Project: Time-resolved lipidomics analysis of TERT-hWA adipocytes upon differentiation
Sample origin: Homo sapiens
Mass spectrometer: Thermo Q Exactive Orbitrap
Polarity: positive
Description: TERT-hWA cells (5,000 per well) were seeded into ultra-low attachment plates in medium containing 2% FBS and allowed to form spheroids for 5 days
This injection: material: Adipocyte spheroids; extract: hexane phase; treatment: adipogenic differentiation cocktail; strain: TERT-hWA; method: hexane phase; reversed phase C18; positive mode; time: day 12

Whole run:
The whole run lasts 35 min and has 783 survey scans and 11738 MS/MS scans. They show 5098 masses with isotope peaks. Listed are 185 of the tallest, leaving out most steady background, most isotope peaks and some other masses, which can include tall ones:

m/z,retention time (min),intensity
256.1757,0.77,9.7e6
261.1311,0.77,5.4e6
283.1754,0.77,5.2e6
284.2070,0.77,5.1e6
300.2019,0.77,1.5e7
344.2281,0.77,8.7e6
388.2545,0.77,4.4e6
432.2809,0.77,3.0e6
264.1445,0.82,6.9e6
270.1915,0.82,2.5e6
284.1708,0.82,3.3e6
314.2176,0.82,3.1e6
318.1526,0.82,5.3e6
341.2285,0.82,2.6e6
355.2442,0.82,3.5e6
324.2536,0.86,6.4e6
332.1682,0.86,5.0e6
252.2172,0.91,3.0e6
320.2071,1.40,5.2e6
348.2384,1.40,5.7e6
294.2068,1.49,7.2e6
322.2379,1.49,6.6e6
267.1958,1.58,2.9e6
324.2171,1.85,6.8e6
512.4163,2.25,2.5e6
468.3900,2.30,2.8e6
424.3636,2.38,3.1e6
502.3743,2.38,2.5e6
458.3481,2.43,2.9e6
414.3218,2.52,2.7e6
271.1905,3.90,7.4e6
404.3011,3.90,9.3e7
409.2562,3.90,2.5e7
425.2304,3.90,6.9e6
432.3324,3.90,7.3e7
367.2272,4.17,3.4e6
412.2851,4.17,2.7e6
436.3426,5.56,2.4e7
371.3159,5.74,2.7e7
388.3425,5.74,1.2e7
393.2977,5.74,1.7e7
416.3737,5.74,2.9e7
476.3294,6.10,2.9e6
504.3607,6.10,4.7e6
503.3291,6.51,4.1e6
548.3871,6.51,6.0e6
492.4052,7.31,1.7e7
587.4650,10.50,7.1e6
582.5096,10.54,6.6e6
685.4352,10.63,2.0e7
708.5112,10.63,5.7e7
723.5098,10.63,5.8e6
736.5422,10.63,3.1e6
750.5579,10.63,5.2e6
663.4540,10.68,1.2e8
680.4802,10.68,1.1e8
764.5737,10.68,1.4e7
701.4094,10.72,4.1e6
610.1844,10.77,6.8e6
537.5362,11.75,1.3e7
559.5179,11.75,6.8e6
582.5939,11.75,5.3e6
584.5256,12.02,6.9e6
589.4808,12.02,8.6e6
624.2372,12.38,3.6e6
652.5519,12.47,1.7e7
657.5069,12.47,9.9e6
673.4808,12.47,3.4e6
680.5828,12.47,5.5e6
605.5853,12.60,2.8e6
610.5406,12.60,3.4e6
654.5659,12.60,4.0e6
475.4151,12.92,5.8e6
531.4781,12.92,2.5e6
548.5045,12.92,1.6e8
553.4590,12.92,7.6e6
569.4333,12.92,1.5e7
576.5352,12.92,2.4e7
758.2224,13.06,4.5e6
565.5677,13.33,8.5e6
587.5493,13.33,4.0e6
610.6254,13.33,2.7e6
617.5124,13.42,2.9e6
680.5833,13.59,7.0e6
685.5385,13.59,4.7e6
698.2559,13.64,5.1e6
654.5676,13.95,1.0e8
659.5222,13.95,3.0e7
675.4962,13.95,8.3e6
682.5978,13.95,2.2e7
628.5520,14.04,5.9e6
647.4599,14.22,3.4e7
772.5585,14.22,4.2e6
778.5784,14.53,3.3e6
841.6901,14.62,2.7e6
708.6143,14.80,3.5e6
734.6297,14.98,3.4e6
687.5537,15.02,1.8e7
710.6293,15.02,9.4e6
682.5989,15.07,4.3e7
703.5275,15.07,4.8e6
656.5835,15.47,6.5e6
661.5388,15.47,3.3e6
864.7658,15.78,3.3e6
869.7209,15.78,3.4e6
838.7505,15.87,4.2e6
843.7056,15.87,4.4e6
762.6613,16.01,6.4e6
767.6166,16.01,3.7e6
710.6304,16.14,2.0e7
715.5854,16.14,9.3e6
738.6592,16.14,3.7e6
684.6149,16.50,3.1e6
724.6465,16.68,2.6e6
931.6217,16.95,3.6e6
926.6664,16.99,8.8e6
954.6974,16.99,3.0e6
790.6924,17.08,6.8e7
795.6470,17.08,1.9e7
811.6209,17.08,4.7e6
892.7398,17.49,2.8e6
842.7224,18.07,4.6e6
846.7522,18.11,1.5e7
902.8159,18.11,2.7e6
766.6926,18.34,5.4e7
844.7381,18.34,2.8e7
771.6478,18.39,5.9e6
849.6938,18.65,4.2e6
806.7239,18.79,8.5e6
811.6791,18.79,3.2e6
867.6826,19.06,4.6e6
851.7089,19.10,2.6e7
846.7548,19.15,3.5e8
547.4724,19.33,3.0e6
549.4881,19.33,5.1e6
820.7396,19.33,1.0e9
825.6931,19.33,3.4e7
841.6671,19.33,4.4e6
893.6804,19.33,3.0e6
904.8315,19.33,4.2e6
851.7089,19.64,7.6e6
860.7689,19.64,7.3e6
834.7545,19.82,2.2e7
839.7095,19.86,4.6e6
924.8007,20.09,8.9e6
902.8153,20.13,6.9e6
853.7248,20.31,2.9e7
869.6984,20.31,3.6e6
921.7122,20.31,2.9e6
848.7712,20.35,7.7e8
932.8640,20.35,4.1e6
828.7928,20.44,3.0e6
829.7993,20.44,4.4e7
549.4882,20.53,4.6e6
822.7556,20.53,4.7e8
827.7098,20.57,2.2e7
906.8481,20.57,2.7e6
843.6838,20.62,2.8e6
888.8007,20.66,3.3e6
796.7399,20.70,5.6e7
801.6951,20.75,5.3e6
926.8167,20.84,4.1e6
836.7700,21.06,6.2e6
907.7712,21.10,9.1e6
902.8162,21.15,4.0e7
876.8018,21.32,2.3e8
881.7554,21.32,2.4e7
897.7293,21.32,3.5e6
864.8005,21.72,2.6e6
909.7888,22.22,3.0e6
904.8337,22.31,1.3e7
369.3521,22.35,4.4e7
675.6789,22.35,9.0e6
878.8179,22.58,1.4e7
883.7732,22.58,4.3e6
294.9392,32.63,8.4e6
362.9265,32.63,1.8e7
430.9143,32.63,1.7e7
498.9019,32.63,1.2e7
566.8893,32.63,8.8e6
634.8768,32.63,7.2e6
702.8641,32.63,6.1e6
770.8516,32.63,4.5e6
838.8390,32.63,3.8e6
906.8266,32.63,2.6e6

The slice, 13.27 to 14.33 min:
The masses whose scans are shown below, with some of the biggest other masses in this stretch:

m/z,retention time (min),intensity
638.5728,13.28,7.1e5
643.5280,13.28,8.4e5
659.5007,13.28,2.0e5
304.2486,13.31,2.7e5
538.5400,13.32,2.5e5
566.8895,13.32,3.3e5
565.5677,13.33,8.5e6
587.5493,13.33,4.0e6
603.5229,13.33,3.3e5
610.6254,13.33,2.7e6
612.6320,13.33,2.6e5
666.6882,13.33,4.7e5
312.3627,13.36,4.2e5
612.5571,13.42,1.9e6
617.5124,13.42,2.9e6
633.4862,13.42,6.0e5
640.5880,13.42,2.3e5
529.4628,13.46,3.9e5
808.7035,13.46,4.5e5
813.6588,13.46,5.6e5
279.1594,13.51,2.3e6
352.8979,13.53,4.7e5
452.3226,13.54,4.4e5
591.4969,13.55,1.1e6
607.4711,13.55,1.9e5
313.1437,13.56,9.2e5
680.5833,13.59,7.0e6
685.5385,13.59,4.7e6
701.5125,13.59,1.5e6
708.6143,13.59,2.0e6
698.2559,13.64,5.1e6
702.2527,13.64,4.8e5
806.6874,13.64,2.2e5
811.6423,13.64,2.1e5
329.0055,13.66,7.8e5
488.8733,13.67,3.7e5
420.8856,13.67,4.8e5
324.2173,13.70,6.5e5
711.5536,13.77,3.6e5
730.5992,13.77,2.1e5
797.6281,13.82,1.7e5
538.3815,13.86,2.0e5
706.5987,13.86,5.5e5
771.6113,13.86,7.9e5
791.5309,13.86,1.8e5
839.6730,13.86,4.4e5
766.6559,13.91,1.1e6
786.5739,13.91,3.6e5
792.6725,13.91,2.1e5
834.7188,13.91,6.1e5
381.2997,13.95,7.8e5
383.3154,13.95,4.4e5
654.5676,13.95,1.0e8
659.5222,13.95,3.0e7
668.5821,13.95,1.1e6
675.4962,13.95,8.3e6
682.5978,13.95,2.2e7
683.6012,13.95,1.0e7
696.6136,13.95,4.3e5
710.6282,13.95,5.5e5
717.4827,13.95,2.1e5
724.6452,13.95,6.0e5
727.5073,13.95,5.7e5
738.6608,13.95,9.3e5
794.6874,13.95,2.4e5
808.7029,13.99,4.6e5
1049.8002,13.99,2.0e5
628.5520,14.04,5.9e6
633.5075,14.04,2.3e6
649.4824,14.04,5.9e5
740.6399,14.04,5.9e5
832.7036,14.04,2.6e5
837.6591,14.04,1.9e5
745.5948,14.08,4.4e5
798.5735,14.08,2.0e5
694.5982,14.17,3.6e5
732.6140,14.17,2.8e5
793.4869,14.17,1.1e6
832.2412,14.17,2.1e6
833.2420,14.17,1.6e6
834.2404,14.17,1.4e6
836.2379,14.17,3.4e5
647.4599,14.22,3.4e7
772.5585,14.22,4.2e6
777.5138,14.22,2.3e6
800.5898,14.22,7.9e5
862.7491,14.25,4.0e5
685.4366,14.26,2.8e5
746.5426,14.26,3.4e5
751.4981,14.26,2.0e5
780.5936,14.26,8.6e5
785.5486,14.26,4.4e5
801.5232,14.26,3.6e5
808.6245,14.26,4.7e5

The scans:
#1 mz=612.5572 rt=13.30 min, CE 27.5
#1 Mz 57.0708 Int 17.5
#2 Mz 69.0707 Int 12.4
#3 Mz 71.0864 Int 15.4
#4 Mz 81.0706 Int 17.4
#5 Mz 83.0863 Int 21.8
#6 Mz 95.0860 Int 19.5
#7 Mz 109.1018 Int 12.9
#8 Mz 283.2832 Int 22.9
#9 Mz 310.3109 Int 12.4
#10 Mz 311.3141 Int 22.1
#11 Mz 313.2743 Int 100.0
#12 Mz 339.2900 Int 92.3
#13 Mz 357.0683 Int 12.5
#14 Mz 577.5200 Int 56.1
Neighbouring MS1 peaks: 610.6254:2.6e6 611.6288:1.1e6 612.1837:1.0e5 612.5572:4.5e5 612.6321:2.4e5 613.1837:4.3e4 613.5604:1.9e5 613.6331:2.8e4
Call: Peaks explained: 577.5200 C37H69O4+, 339.2900 C21H39O3+, 313.2743 C19H37O3+, 83.0863 C6H11+. Lipid: DG 16:0_18:1 (C37H70O5, [M+NH4]+).

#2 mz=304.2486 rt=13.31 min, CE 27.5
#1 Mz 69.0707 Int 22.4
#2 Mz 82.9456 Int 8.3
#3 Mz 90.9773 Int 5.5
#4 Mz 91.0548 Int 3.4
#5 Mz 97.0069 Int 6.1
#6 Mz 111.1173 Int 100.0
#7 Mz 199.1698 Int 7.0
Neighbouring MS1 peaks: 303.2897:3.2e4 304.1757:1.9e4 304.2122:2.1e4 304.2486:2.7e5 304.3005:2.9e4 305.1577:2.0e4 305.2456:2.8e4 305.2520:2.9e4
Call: Fragment formulas: 199.1698 C12H23O2+, 111.1173 C8H15+, 69.0707 C5H9+. Likely 2,2,4-Trimethyl-1,3-pentadienol diisobutyrate, CC(C)C(=O)OCC(C)(C)C(OC(=O)C(C)C)C(C)C (C16H30O4, [M+NH4]+). Likely class: Carboxylic acids and derivatives.
Chance of each structure for C16H30O4 [M+NH4]+:
2,2,4-Trimethyl-1,3-pentadienol diisobutyrate, CC(C)C(=O)OCC(C)(C)C(OC(=O)C(C)C)C(C)C: 87%
(3-butanoyloxy-2,2,4-trimethylpentyl) butanoate, CCCC(=O)OCC(C)(C)C(OC(=O)CCC)C(C)C: 4%
something else: 9%

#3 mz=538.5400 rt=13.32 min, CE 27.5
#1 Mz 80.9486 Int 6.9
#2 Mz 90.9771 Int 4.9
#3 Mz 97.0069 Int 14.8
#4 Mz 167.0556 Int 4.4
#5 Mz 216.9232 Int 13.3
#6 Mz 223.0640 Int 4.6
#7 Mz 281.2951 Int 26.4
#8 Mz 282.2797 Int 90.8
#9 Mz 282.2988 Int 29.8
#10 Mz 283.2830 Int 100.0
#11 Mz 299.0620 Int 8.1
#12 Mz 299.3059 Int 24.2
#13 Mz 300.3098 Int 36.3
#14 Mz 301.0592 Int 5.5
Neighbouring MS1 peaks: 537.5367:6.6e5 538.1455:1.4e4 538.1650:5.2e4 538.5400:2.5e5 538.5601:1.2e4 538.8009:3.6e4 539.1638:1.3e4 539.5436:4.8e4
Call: Ion formula C34H69N2O2+; adduct and structure open. What was isolated is the M+1 isotope of that ion.

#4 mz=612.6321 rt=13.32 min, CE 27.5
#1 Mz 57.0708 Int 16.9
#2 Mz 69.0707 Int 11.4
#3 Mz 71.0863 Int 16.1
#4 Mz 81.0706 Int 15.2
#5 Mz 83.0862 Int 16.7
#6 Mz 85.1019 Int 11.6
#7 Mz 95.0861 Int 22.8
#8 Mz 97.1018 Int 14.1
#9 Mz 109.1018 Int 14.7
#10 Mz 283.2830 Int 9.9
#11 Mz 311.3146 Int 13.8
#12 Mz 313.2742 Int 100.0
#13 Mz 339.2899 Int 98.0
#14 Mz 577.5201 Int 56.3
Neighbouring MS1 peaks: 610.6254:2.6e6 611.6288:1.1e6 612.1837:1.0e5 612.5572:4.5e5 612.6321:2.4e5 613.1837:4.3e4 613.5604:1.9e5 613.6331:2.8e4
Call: Small ions: 95.0861 C7H11+, 83.0862 C6H11+, 81.0706 C6H9+, 71.0863 C5H11+, 57.0708 C4H9+. Formula: undetermined. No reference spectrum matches. The spectrum may be mixed.

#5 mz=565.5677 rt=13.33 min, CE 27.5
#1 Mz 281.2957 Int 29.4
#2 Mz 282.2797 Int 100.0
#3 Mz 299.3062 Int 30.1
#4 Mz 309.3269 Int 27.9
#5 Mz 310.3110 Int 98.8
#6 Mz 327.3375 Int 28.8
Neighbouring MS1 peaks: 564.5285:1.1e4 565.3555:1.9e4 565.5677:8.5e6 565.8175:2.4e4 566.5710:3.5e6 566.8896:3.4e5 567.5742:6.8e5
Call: Assigned product ions: 310.3110 C20H40NO+, 299.3062 C18H39N2O+, 282.2797 C18H36NO+, 281.2957 C18H37N2+. Likely N-[2-(hexadecanoylamino)ethyl]octadecanamide, CCCCCCCCCCCCCCCCCC(=O)NCCNC(=O)CCCCCCCCCCCCCCC or a close isomer (C36H72N2O2, [M+H]+). Likely class: Fatty Acyls.

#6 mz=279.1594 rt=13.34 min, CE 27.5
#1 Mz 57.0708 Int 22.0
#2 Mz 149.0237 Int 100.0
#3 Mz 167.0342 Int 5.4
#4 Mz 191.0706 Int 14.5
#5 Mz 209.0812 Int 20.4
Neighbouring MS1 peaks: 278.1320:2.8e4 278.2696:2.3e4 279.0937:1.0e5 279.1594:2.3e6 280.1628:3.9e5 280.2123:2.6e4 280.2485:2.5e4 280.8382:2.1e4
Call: Fragments: 209.0812 C11H13O4+, 149.0237 C8H5O3+, 57.0708 C4H9+. Likely formula C16H22O4 ([M+H]+, ion C16H23O4+). Likely class: Benzene and substituted derivatives.
Chance of each structure for C16H22O4 [M+H]+:
2-O-pentan-2-yl 1-O-propyl benzene-1,2-dicarboxylate, CCCOC(=O)c1ccccc1C(=O)OC(C)CCC: 6%
Dibutyl phthalate, CCCCOC(=O)c1ccccc1C(=O)OCCCC: 4%
Diisobutyl phthalate, CC(C)COC(=O)c1ccccc1C(=O)OCC(C)C: 3%
something else: 87%

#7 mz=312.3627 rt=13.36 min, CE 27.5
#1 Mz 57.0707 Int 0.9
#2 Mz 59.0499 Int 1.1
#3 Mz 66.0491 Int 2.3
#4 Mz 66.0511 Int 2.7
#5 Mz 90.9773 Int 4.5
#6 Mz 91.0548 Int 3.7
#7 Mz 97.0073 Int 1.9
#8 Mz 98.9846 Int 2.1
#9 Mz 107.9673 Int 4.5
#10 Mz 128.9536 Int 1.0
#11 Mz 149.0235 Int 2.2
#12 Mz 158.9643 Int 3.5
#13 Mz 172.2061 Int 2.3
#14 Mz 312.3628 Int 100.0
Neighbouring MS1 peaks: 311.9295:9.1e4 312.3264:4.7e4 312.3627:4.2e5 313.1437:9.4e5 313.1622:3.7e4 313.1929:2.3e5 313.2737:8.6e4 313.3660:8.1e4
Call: Tentative composition C21H46N+. This spectrum alone may not be enough to confirm it.

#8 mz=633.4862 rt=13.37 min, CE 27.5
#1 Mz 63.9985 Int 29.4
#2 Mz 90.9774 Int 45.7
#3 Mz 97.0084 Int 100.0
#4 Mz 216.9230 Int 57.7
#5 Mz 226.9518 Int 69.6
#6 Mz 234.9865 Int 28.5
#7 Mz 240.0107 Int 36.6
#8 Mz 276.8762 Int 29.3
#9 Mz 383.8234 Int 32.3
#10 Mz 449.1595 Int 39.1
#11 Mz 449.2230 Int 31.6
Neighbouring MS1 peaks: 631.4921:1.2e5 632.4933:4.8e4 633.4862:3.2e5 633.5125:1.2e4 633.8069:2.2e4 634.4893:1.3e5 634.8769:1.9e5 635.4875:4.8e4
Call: Comes out with scan 1, and the two masses fit one molecule, C37H70O5, as [M+NH4]+ there and [M+K]+ here. So this ion is probably C37H70KO5+.

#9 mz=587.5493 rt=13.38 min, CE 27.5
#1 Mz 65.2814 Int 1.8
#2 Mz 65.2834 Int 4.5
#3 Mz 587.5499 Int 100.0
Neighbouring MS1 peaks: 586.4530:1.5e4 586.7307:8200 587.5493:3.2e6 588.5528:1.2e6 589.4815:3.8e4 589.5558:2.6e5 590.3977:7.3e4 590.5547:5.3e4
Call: Comes out with scan 5, and the two masses fit one molecule, C36H72N2O2, as [M+H]+ there and [M+Na]+ here. That would make the ion C36H72N2NaO2+.

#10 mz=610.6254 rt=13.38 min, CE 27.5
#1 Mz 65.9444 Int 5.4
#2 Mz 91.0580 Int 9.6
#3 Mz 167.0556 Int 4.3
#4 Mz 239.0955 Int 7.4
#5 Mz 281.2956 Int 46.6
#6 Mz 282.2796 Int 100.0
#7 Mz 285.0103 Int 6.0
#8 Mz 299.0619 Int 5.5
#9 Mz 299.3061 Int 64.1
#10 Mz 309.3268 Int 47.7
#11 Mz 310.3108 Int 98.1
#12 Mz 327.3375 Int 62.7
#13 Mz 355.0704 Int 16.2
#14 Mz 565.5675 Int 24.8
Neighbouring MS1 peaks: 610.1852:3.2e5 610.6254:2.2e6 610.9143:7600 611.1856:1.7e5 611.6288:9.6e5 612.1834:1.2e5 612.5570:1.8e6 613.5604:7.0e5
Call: Formula candidates: C38H80N3O2+ 0.64. Top candidate: [M+H]+ of C38H79N3O2. Under C38H80N3O2+: fragment formulas: 327.3375 C20H43N2O+, 310.3108 C20H40NO+, 309.3268 C20H41N2+, 299.3061 C18H39N2O+, 282.2796 C18H36NO+, 281.2956 C18H37N2+. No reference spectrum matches.

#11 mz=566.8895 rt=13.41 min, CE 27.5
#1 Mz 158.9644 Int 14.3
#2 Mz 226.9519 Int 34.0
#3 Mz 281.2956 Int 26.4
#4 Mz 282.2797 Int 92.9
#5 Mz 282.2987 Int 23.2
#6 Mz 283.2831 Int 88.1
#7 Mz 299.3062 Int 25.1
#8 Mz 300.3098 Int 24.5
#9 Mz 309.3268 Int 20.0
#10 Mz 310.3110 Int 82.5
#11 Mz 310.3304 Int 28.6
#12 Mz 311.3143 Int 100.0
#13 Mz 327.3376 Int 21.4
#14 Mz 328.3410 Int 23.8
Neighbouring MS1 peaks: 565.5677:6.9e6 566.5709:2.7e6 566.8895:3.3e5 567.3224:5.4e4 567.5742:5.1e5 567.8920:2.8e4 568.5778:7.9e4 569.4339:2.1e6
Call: Likely salt cluster ion. A better scan would help confirm this. The spectrum may be mixed.

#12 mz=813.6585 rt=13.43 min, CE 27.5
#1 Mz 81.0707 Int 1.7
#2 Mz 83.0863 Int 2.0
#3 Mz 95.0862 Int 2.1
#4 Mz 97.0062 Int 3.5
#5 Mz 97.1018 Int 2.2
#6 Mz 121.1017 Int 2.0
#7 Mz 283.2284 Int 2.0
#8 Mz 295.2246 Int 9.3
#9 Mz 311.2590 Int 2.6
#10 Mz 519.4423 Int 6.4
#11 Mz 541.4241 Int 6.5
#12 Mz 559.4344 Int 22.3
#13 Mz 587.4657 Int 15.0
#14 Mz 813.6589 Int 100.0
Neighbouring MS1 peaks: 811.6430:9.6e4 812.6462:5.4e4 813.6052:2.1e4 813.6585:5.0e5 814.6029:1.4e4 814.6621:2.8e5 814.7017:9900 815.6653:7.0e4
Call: Peaks explained: 587.4657 C35H64NaO5+, 559.4344 C33H60NaO5+, 541.4241 C33H58NaO4+, 311.2590 C19H35O3+, 295.2246 C16H32NaO3+, 97.1018 C7H13+. Tentative composition C49H90NaO7+.

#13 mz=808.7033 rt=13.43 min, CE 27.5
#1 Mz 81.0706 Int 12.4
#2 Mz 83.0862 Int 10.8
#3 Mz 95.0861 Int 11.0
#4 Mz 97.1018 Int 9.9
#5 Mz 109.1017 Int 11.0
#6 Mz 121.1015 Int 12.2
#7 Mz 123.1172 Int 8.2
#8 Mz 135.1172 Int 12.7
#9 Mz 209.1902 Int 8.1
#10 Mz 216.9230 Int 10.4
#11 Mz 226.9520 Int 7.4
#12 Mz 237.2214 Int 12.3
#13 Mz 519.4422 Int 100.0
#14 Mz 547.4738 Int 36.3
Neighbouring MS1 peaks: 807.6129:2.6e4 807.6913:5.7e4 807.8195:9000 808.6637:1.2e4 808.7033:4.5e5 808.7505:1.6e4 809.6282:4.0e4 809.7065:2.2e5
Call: Peaks explained: 547.4738 C35H63O4+, 519.4422 C33H59O4+, 135.1172 C10H15+. Tentative composition C49H94NO7+.

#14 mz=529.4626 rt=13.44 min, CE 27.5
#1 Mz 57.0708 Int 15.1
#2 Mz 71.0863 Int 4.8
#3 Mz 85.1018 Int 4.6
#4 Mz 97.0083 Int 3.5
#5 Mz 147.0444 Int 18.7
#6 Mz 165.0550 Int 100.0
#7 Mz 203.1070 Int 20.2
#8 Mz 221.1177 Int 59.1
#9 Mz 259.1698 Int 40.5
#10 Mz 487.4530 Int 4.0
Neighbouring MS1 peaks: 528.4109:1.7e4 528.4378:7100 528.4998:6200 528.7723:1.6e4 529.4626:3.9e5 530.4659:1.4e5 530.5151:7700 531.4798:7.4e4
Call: Assigned product ions: 259.1698 C17H23O2+, 221.1177 C13H17O3+, 203.1070 C13H15O2+, 165.0550 C9H9O3+. Tentatively CCCCCCCCCCCCCCCCCCOC(=O)C=Cc1cc(C(C)(C)C)c(O)c(C(C)(C)C)c1 or a related isomer (C35H60O3, [M+H]+). Likely class: Fatty Acyls.

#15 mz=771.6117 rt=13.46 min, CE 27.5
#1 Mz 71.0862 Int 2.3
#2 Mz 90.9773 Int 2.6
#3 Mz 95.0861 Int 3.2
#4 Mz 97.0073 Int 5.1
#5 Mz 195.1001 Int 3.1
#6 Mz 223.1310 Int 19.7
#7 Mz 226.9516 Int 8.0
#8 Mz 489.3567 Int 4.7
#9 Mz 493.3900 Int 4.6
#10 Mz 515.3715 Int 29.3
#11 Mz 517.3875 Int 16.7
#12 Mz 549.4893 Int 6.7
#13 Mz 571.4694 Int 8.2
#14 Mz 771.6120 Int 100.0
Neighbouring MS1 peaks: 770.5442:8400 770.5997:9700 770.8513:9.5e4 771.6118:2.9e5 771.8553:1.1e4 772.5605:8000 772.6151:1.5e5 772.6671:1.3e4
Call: Tentative composition C46H84NaO7+.

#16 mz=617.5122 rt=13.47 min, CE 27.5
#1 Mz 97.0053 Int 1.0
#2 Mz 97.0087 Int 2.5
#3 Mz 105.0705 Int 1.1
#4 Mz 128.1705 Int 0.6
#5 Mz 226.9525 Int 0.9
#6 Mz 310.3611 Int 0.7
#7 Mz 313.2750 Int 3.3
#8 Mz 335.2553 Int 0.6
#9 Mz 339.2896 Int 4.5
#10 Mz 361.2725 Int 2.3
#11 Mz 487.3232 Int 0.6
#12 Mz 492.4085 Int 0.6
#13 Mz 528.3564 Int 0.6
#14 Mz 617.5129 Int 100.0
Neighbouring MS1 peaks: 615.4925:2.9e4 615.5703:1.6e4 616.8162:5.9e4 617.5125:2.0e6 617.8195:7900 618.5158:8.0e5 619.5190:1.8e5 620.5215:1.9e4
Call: Elutes with scan 1, and together they fit one molecule, C37H70O5, as [M+NH4]+ there and [M+Na]+ here. The ion is then C37H70NaO5+.

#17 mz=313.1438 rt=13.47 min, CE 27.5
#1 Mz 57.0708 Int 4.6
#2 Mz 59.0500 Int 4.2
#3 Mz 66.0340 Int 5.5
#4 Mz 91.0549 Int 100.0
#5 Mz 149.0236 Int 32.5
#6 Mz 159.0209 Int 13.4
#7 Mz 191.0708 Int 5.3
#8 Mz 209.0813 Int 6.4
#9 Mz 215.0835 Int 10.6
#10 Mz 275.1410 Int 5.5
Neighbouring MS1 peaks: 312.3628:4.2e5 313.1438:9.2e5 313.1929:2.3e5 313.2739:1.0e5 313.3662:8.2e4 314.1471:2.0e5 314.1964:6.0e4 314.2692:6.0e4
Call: Fragment formulas: 209.0813 C11H13O4+, 149.0236 C8H5O3+, 91.0549 C7H7+. Likely Benzyl butyl phthalate, CCCCOC(=O)c1ccccc1C(=O)OCc1ccccc1 or a close isomer (C19H20O4, [M+H]+). Likely class: Benzene and substituted derivatives.

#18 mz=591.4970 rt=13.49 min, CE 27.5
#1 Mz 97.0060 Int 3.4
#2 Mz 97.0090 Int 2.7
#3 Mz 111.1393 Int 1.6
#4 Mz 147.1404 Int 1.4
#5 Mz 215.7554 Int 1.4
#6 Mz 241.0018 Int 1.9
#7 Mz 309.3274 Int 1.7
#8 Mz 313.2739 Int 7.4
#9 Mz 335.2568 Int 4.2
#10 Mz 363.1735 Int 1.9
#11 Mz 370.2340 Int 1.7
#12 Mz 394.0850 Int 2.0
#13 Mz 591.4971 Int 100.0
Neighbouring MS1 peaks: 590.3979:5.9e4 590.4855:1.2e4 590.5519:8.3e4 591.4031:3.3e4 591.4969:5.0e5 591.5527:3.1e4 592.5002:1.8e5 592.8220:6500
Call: Fragment formulas: 335.2568 C19H36NaO3+, 313.2739 C19H37O3+. Tentative composition C35H68NaO5+.

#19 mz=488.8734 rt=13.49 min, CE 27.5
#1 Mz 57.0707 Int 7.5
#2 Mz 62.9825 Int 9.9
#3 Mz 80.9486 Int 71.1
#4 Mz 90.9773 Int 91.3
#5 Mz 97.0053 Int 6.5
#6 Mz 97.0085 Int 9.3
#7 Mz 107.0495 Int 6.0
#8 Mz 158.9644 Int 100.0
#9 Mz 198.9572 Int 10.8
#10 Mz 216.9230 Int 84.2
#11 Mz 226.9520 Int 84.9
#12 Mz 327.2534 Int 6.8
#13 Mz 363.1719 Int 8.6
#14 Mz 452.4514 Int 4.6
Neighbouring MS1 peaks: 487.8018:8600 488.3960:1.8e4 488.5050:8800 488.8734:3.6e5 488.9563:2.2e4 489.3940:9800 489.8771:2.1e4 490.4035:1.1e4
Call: Likely inorganic or metal-containing ion.

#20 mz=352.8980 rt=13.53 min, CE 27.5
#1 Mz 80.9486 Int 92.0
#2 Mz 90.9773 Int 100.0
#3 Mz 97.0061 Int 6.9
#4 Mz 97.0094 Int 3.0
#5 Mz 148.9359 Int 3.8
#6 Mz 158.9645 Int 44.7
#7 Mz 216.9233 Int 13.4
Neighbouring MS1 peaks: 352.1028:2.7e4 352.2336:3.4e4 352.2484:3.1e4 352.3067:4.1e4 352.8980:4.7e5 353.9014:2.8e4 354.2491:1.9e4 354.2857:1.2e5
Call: Likely inorganic or metal-containing ion.

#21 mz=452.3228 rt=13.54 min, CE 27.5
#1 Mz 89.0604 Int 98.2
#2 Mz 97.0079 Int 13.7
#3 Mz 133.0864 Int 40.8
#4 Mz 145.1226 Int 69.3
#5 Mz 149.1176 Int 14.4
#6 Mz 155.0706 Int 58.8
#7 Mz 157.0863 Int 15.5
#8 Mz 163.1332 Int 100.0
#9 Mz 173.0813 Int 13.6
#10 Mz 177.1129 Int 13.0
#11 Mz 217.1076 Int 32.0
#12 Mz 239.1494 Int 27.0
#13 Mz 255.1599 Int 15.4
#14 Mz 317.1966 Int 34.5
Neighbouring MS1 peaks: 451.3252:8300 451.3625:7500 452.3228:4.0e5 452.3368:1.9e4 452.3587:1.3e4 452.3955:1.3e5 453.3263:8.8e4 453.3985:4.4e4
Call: Assigned product ions: 163.1332 C8H19O3+, 89.0604 C4H9O2+. Likely Bis[2-(2-butoxyethoxy)ethyl] hexandioate, CCCCOCCOCCOC(=O)CCCCC(=O)OCCOCCOCCCC (C22H42O8, [M+NH4]+).
Chance of each structure for C22H42O8 [M+NH4]+:
Bis[2-(2-butoxyethoxy)ethyl] hexandioate, CCCCOCCOCCOC(=O)CCCCC(=O)OCCOCCOCCCC: 72%
something else: 28%

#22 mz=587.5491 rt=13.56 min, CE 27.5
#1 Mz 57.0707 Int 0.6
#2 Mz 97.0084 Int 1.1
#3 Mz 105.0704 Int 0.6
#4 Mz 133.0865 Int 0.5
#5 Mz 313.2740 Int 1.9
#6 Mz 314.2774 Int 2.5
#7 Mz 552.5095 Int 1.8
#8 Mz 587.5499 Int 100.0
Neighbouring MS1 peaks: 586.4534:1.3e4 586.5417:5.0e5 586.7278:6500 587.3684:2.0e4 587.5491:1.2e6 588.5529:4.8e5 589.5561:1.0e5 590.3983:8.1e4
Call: This mass peaks at the same time as that of scan 5, and together they fit one molecule, C36H72N2O2, as [M+H]+ there and [M+Na]+ here. The ion is then C36H72N2NaO2+.

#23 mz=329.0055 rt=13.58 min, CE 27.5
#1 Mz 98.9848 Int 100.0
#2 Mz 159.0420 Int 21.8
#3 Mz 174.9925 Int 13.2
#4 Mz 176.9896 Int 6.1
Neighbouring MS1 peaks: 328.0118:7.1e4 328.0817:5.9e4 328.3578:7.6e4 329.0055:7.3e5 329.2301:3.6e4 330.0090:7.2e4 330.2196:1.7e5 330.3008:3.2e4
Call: Tentative composition C9H19Cl3O4P+. What was isolated is the M+2 isotope of that ion.

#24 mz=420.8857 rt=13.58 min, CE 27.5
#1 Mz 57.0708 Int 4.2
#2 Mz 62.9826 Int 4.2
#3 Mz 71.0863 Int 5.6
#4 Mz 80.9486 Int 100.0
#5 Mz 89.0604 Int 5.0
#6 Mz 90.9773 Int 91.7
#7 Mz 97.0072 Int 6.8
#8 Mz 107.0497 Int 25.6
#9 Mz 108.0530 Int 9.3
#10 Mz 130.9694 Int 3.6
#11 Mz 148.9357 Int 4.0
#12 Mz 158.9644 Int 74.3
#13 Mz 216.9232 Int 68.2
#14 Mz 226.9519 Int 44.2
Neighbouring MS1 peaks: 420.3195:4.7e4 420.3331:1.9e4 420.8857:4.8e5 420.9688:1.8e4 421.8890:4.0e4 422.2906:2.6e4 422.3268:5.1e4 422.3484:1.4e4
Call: Likely inorganic or metal-containing ion.

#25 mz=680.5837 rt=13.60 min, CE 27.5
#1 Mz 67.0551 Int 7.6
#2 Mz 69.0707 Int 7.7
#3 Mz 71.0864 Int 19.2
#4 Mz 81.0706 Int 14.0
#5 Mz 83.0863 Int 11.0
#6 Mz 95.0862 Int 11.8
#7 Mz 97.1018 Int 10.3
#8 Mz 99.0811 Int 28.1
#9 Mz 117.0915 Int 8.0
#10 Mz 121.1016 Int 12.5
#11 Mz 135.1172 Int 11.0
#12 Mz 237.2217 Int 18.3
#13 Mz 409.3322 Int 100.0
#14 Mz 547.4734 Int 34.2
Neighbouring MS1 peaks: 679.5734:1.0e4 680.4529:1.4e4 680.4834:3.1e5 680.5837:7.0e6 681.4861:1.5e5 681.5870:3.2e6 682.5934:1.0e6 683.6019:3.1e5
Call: Fragments: 547.4734 C35H63O4+, 409.3322 C25H45O4+, 237.2217 C16H29O+, 99.0811 C6H11O+, 81.0706 C6H9+, 71.0864 C5H11+. Lipid: TG 38:2 (C41H74O6, [M+NH4]+). Only the total of carbons and double bonds is known.

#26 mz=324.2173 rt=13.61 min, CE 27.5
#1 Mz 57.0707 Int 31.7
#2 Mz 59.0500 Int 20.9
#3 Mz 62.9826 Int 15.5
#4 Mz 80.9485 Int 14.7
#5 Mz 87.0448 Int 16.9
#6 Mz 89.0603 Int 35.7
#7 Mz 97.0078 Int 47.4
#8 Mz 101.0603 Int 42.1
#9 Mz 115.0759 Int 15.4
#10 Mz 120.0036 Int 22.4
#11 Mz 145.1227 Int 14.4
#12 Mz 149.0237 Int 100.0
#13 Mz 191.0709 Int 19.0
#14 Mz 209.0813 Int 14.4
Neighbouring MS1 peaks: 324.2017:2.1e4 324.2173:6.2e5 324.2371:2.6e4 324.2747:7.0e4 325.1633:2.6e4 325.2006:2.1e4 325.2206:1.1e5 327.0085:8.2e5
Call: Assigned product ions: 149.0237 C8H5O3+, 115.0759 C6H11O2+, 101.0603 C5H9O2+, 87.0448 C4H7O2+, 59.0500 C3H7O+, 57.0707 C4H9+. Tentatively Dipentyl phthalate, CCCCCOC(=O)c1ccccc1C(=O)OCCCCC or a related isomer (C18H26O4, [M+NH4]+).

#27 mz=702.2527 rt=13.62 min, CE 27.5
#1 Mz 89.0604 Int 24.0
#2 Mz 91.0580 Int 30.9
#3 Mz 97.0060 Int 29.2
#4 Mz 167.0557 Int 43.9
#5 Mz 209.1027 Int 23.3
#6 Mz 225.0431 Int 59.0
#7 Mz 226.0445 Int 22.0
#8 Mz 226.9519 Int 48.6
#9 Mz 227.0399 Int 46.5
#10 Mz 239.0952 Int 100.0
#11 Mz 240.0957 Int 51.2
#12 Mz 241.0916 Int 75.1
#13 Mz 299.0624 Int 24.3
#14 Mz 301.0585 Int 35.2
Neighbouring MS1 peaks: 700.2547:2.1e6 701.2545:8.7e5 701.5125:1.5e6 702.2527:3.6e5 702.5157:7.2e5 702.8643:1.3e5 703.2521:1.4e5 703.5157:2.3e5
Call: Small ions: 89.0604 C4H9O2+. Often a marker: 89.0604 (polyethylene glycol unit); isomers are possible. Formula: undetermined. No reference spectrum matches. The spectrum may be mixed.

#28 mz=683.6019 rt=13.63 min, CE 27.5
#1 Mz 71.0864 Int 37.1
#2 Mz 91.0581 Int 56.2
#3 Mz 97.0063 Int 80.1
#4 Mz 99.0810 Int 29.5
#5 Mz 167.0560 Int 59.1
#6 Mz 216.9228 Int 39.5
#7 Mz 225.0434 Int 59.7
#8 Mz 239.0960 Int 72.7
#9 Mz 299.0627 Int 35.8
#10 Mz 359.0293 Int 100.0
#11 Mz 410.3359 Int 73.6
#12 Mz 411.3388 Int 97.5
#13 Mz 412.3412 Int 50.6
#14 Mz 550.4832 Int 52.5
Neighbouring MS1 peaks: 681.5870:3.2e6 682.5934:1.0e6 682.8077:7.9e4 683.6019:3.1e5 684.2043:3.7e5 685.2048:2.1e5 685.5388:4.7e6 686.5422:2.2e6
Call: Likely siloxane background ion. A better scan would help confirm this.

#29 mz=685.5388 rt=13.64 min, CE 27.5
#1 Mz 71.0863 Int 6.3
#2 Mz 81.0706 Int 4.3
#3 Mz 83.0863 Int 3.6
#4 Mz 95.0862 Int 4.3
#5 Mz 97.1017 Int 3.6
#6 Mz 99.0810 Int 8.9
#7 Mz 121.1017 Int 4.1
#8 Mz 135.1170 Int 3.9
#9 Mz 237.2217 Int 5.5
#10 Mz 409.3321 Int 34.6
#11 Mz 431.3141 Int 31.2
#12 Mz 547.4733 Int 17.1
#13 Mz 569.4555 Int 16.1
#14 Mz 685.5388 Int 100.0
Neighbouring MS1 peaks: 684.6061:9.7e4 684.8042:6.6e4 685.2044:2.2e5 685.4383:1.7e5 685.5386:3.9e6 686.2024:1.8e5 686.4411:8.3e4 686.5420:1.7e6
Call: Elutes with scan 25, and together they fit one molecule, C41H74O6, as [M+NH4]+ there and [M+Na]+ here. That would make the ion C41H74NaO6+.

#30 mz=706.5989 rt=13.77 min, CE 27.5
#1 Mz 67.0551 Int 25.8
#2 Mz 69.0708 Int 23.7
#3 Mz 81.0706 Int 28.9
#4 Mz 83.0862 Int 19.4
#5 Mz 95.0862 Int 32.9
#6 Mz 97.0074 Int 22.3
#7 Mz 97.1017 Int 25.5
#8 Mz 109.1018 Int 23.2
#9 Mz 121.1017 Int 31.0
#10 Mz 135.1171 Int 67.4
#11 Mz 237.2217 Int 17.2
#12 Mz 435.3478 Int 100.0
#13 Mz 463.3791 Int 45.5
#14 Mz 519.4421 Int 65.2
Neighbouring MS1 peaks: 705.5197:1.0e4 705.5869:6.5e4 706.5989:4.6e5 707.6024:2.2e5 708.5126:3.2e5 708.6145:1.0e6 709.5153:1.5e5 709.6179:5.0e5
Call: Fragments: 519.4421 C33H59O4+, 435.3478 C27H47O4+, 135.1171 C10H15+. Lipid: TG 40:3 (C43H76O6, [M+NH4]+). Only the total of carbons and double bonds is known.

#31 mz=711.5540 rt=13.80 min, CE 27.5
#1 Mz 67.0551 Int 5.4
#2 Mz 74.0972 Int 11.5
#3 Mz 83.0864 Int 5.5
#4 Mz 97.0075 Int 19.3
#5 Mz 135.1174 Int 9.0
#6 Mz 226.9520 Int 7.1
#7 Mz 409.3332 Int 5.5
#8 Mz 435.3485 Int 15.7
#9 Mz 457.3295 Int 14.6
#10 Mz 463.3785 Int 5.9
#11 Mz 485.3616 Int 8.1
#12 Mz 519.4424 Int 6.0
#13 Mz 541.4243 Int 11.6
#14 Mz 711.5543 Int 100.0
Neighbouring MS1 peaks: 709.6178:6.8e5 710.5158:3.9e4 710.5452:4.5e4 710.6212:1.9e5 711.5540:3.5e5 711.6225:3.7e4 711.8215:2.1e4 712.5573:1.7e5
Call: Appears at about the same time as scan 30, and the two masses fit one molecule, C43H76O6, as [M+NH4]+ there and [M+Na]+ here. That would make the ion C43H76NaO6+.

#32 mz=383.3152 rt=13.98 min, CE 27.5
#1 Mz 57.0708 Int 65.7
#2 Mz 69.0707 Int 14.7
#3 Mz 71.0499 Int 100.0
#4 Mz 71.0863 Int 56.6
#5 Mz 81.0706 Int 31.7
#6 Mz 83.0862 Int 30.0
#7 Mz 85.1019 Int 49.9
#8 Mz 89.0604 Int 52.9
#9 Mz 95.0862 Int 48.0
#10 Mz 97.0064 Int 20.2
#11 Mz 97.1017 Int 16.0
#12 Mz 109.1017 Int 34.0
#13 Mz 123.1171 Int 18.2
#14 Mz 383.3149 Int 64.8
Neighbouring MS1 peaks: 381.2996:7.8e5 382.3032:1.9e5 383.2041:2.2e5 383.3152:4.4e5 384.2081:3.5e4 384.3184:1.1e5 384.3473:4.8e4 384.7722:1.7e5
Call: Formula candidates: C23H43O4+ 0.75. Under C23H43O4+: assigned ions: 85.1019 C6H13+, 71.0863 C5H11+, 71.0499 C4H7O+, 57.0708 C4H9+. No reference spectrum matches.

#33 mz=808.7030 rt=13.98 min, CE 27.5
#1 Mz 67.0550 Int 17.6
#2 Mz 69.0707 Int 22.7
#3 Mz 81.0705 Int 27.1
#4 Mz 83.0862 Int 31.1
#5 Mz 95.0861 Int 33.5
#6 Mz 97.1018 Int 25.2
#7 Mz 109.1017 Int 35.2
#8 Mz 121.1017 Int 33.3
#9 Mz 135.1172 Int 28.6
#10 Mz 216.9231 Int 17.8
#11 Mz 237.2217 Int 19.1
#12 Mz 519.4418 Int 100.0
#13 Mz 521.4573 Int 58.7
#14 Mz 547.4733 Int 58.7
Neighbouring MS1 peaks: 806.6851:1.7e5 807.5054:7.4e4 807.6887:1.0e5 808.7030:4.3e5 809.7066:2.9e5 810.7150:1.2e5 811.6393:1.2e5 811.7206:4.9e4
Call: Fragments: 547.4733 C35H63O4+, 521.4573 C33H61O4+, 519.4418 C33H59O4+, 121.1017 C9H13+, 109.1017 C8H13+, 95.0861 C7H11+. Tentative composition C49H94NO7+.

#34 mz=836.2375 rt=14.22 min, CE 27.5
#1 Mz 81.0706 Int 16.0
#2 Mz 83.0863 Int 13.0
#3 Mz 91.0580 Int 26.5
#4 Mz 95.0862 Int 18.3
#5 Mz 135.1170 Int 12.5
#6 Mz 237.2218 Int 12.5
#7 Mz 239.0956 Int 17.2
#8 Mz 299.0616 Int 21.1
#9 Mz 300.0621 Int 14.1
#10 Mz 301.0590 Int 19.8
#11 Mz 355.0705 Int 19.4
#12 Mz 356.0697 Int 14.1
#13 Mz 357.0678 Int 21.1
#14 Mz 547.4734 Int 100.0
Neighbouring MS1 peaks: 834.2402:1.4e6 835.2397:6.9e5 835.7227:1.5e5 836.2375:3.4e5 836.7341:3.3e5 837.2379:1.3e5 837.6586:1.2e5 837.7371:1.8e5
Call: Small ions: 135.1170 C10H15+, 95.0862 C7H11+, 83.0863 C6H11+, 81.0706 C6H9+. Formula: undetermined. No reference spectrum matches. The spectrum may be mixed.

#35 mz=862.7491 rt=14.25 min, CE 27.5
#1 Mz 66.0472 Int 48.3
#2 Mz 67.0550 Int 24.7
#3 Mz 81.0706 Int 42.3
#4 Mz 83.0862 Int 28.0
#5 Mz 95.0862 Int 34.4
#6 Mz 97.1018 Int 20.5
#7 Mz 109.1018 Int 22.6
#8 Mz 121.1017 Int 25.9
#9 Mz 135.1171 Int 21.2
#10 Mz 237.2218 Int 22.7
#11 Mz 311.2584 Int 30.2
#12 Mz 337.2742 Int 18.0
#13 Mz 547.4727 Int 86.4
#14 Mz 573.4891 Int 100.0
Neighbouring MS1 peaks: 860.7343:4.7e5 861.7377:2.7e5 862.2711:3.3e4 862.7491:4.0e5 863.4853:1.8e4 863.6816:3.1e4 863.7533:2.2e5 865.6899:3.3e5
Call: Fragment formulas: 573.4891 C37H65O4+, 547.4727 C35H63O4+, 95.0862 C7H11+, 81.0706 C6H9+. Tentative composition C53H100NO7+.

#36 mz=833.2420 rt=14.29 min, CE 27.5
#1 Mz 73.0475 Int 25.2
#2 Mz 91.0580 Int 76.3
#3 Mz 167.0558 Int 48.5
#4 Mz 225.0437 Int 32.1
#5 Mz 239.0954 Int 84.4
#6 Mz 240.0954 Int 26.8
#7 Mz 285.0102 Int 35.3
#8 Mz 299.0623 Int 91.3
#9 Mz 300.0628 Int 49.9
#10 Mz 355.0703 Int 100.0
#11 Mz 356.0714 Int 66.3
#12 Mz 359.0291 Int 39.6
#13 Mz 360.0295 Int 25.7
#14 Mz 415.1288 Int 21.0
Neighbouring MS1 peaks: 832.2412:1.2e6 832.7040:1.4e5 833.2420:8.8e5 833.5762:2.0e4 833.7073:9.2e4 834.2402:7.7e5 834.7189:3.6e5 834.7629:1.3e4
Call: Formula: undetermined. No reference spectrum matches.

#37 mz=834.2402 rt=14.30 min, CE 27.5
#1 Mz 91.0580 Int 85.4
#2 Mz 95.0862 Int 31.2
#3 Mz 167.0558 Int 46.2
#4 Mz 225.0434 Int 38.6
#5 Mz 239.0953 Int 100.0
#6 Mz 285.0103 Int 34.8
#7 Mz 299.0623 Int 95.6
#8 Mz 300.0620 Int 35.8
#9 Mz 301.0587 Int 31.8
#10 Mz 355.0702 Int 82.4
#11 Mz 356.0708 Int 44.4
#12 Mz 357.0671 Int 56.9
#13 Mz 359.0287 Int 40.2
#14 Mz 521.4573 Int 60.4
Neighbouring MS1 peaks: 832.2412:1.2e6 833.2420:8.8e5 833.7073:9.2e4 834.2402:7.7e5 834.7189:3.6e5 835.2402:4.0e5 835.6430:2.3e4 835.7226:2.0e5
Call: Small ions: 95.0862 C7H11+. Formula: undetermined. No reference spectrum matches.

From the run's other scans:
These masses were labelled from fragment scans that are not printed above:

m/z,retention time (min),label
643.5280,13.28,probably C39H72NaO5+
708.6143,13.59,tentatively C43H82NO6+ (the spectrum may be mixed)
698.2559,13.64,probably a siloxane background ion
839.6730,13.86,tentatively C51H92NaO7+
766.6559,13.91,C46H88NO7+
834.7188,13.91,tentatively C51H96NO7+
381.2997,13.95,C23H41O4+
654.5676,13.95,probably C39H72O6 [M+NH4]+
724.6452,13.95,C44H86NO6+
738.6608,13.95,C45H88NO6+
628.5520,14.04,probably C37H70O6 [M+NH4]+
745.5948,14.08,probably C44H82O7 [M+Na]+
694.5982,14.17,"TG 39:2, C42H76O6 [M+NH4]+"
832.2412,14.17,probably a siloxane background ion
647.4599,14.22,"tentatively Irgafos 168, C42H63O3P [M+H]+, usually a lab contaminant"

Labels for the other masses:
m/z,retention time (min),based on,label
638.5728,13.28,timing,probably [M+NH4]+ of the molecule that gives 643.5280 (C39H72O5)
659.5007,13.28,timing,probably [M+K]+ of the molecule that gives 643.5280 (C39H72O5)
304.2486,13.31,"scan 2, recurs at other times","likely 2,2,4-Trimethyl-1,3-pentadienol diisobutyrate, C16H30O4 [M+NH4]+, usually a lab contaminant (perhaps background, or a peak's tail)"
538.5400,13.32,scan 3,perhaps an isotope peak of C34H69N2O2+
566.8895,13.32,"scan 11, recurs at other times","probably a salt cluster ion (perhaps background, or a peak's tail)"
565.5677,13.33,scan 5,"likely N-[2-(hexadecanoylamino)ethyl]octadecanamide or an isomer, C36H72N2O2 [M+H]+, usually a lab contaminant"
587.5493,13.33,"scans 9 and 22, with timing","probably [M+Na]+ of the molecule that gives 565.5677 (likely N-[2-(hexadecanoylamino)ethyl]octadecanamide or an isomer), usually a lab contaminant"
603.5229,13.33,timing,"probably [M+K]+ of the molecule that gives 565.5677 (likely N-[2-(hexadecanoylamino)ethyl]octadecanamide or an isomer), usually a lab contaminant"
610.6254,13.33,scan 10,unknown
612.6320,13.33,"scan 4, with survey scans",probably an isotope peak of 610.6254
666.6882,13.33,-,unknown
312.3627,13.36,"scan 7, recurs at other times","tentatively C21H46N+ (perhaps background, or a peak's tail)"
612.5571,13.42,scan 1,"DG 16:0_18:1, C37H70O5 [M+NH4]+"
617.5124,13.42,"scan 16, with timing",probably [M+Na]+ of the molecule that gives 612.5571 (DG 16:0_18:1)
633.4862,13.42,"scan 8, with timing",probably [M+K]+ of the molecule that gives 612.5571 (DG 16:0_18:1)
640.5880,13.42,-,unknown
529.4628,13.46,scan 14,"tentatively CCCCCCCCCCCCCCCCCCOC(=O)C=Cc1cc(C(C)(C)C)c(O)c(C(C)(C)C)c1 or an isomer, C35H60O3 [M+H]+, usually a lab contaminant"
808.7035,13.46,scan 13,tentatively C49H94NO7+
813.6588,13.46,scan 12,tentatively C49H90NaO7+
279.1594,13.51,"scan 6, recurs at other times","probably C16H22O4 [M+H]+ (perhaps background, or a peak's tail)"
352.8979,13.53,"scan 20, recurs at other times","probably an inorganic or metal-containing ion (perhaps background, or a peak's tail)"
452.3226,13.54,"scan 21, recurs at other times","likely Bis[2-(2-butoxyethoxy)ethyl] hexandioate, C22H42O8 [M+NH4]+, usually a lab contaminant (perhaps background, or a peak's tail)"
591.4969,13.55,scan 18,tentatively C35H68NaO5+
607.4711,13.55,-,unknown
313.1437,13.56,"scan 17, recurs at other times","likely Benzyl butyl phthalate or an isomer, C19H20O4 [M+H]+, usually a lab contaminant (perhaps background, or a peak's tail)"
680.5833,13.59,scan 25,"TG 38:2, C41H74O6 [M+NH4]+"
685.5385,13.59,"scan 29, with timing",probably [M+Na]+ of the molecule that gives 680.5833 (TG 38:2)
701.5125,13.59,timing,probably [M+K]+ of the molecule that gives 680.5833 (TG 38:2)
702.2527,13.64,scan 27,unknown
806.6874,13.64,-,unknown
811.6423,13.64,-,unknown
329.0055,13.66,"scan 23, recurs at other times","perhaps an isotope peak of C9H19Cl3O4P+ (perhaps background, or a peak's tail)"
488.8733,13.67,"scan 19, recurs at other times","probably an inorganic or metal-containing ion (perhaps background, or a peak's tail)"
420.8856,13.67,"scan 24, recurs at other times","probably an inorganic or metal-containing ion (perhaps background, or a peak's tail)"
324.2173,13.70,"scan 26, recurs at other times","tentatively Dipentyl phthalate or an isomer, C18H26O4 [M+NH4]+, usually a lab contaminant (perhaps background, or a peak's tail)"
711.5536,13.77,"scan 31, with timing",probably [M+Na]+ of the molecule that gives 706.5987 (TG 40:3)
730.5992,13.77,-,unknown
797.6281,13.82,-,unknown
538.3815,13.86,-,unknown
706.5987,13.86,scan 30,"TG 40:3, C43H76O6 [M+NH4]+"
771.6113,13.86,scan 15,tentatively C46H84NaO7+
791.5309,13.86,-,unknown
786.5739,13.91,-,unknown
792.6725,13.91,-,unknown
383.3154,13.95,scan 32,unknown
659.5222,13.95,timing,probably [M+Na]+ of the molecule that gives 654.5676 (C39H72O6)
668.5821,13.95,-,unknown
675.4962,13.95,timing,probably [M+K]+ of the molecule that gives 654.5676 (C39H72O6)
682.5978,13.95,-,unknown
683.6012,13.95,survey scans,probably an isotope peak of 682.5978
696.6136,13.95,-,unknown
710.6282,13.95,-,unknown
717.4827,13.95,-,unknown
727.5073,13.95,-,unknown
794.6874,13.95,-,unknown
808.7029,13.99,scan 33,tentatively C49H94NO7+
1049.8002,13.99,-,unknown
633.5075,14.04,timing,probably [M+Na]+ of the molecule that gives 628.5520 (C37H70O6)
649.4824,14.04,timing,probably [M+K]+ of the molecule that gives 628.5520 (C37H70O6)
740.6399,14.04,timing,probably [M+NH4]+ of the molecule that gives 745.5948 (C44H82O7)
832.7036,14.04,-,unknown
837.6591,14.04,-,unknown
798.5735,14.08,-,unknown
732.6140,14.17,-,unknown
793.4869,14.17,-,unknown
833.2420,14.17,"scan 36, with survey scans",probably an isotope peak of 832.2412
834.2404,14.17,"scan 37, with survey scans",probably an isotope peak of 832.2412
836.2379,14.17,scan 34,unknown
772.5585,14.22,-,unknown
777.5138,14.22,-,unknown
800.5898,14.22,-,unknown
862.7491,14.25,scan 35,tentatively C53H100NO7+
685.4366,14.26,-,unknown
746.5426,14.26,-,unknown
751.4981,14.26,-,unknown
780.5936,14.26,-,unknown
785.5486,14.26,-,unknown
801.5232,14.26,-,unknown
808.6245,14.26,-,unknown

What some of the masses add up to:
- At 13.28 min, 3 masses probably come from one molecule, C39H72O5: 643.5280 [M+Na]+, 638.5728 [M+NH4]+ and 659.5007 [M+K]+.
- At 13.33 min, 3 masses probably come from one molecule, likely N-[2-(hexadecanoylamino)ethyl]octadecanamide or an isomer (C36H72N2O2), usually a lab contaminant: 565.5677 [M+H]+, 587.5493 [M+Na]+ and 603.5229 [M+K]+.
- At 13.42 min, 3 masses probably come from one molecule, DG 16:0_18:1 (C37H70O5): 612.5571 [M+NH4]+, 617.5124 [M+Na]+ and 633.4862 [M+K]+.
- At 13.59 min, 3 masses probably come from one molecule, TG 38:2 (C41H74O6): 680.5833 [M+NH4]+, 685.5385 [M+Na]+ and 701.5125 [M+K]+.
- At 13.86 min, 2 masses probably come from one molecule, TG 40:3 (C43H76O6): 706.5987 [M+NH4]+ and 711.5536 [M+Na]+.
- At 13.95 min, 3 masses probably come from one molecule, C39H72O6: 654.5676 [M+NH4]+, 659.5222 [M+Na]+ and 675.4962 [M+K]+.
- At 14.04 min, 3 masses probably come from one molecule, C37H70O6: 628.5520 [M+NH4]+, 633.5075 [M+Na]+ and 649.4824 [M+K]+.
- At 14.08 min, 2 masses probably come from one molecule, C44H82O7: 745.5948 [M+Na]+ and 740.6399 [M+NH4]+.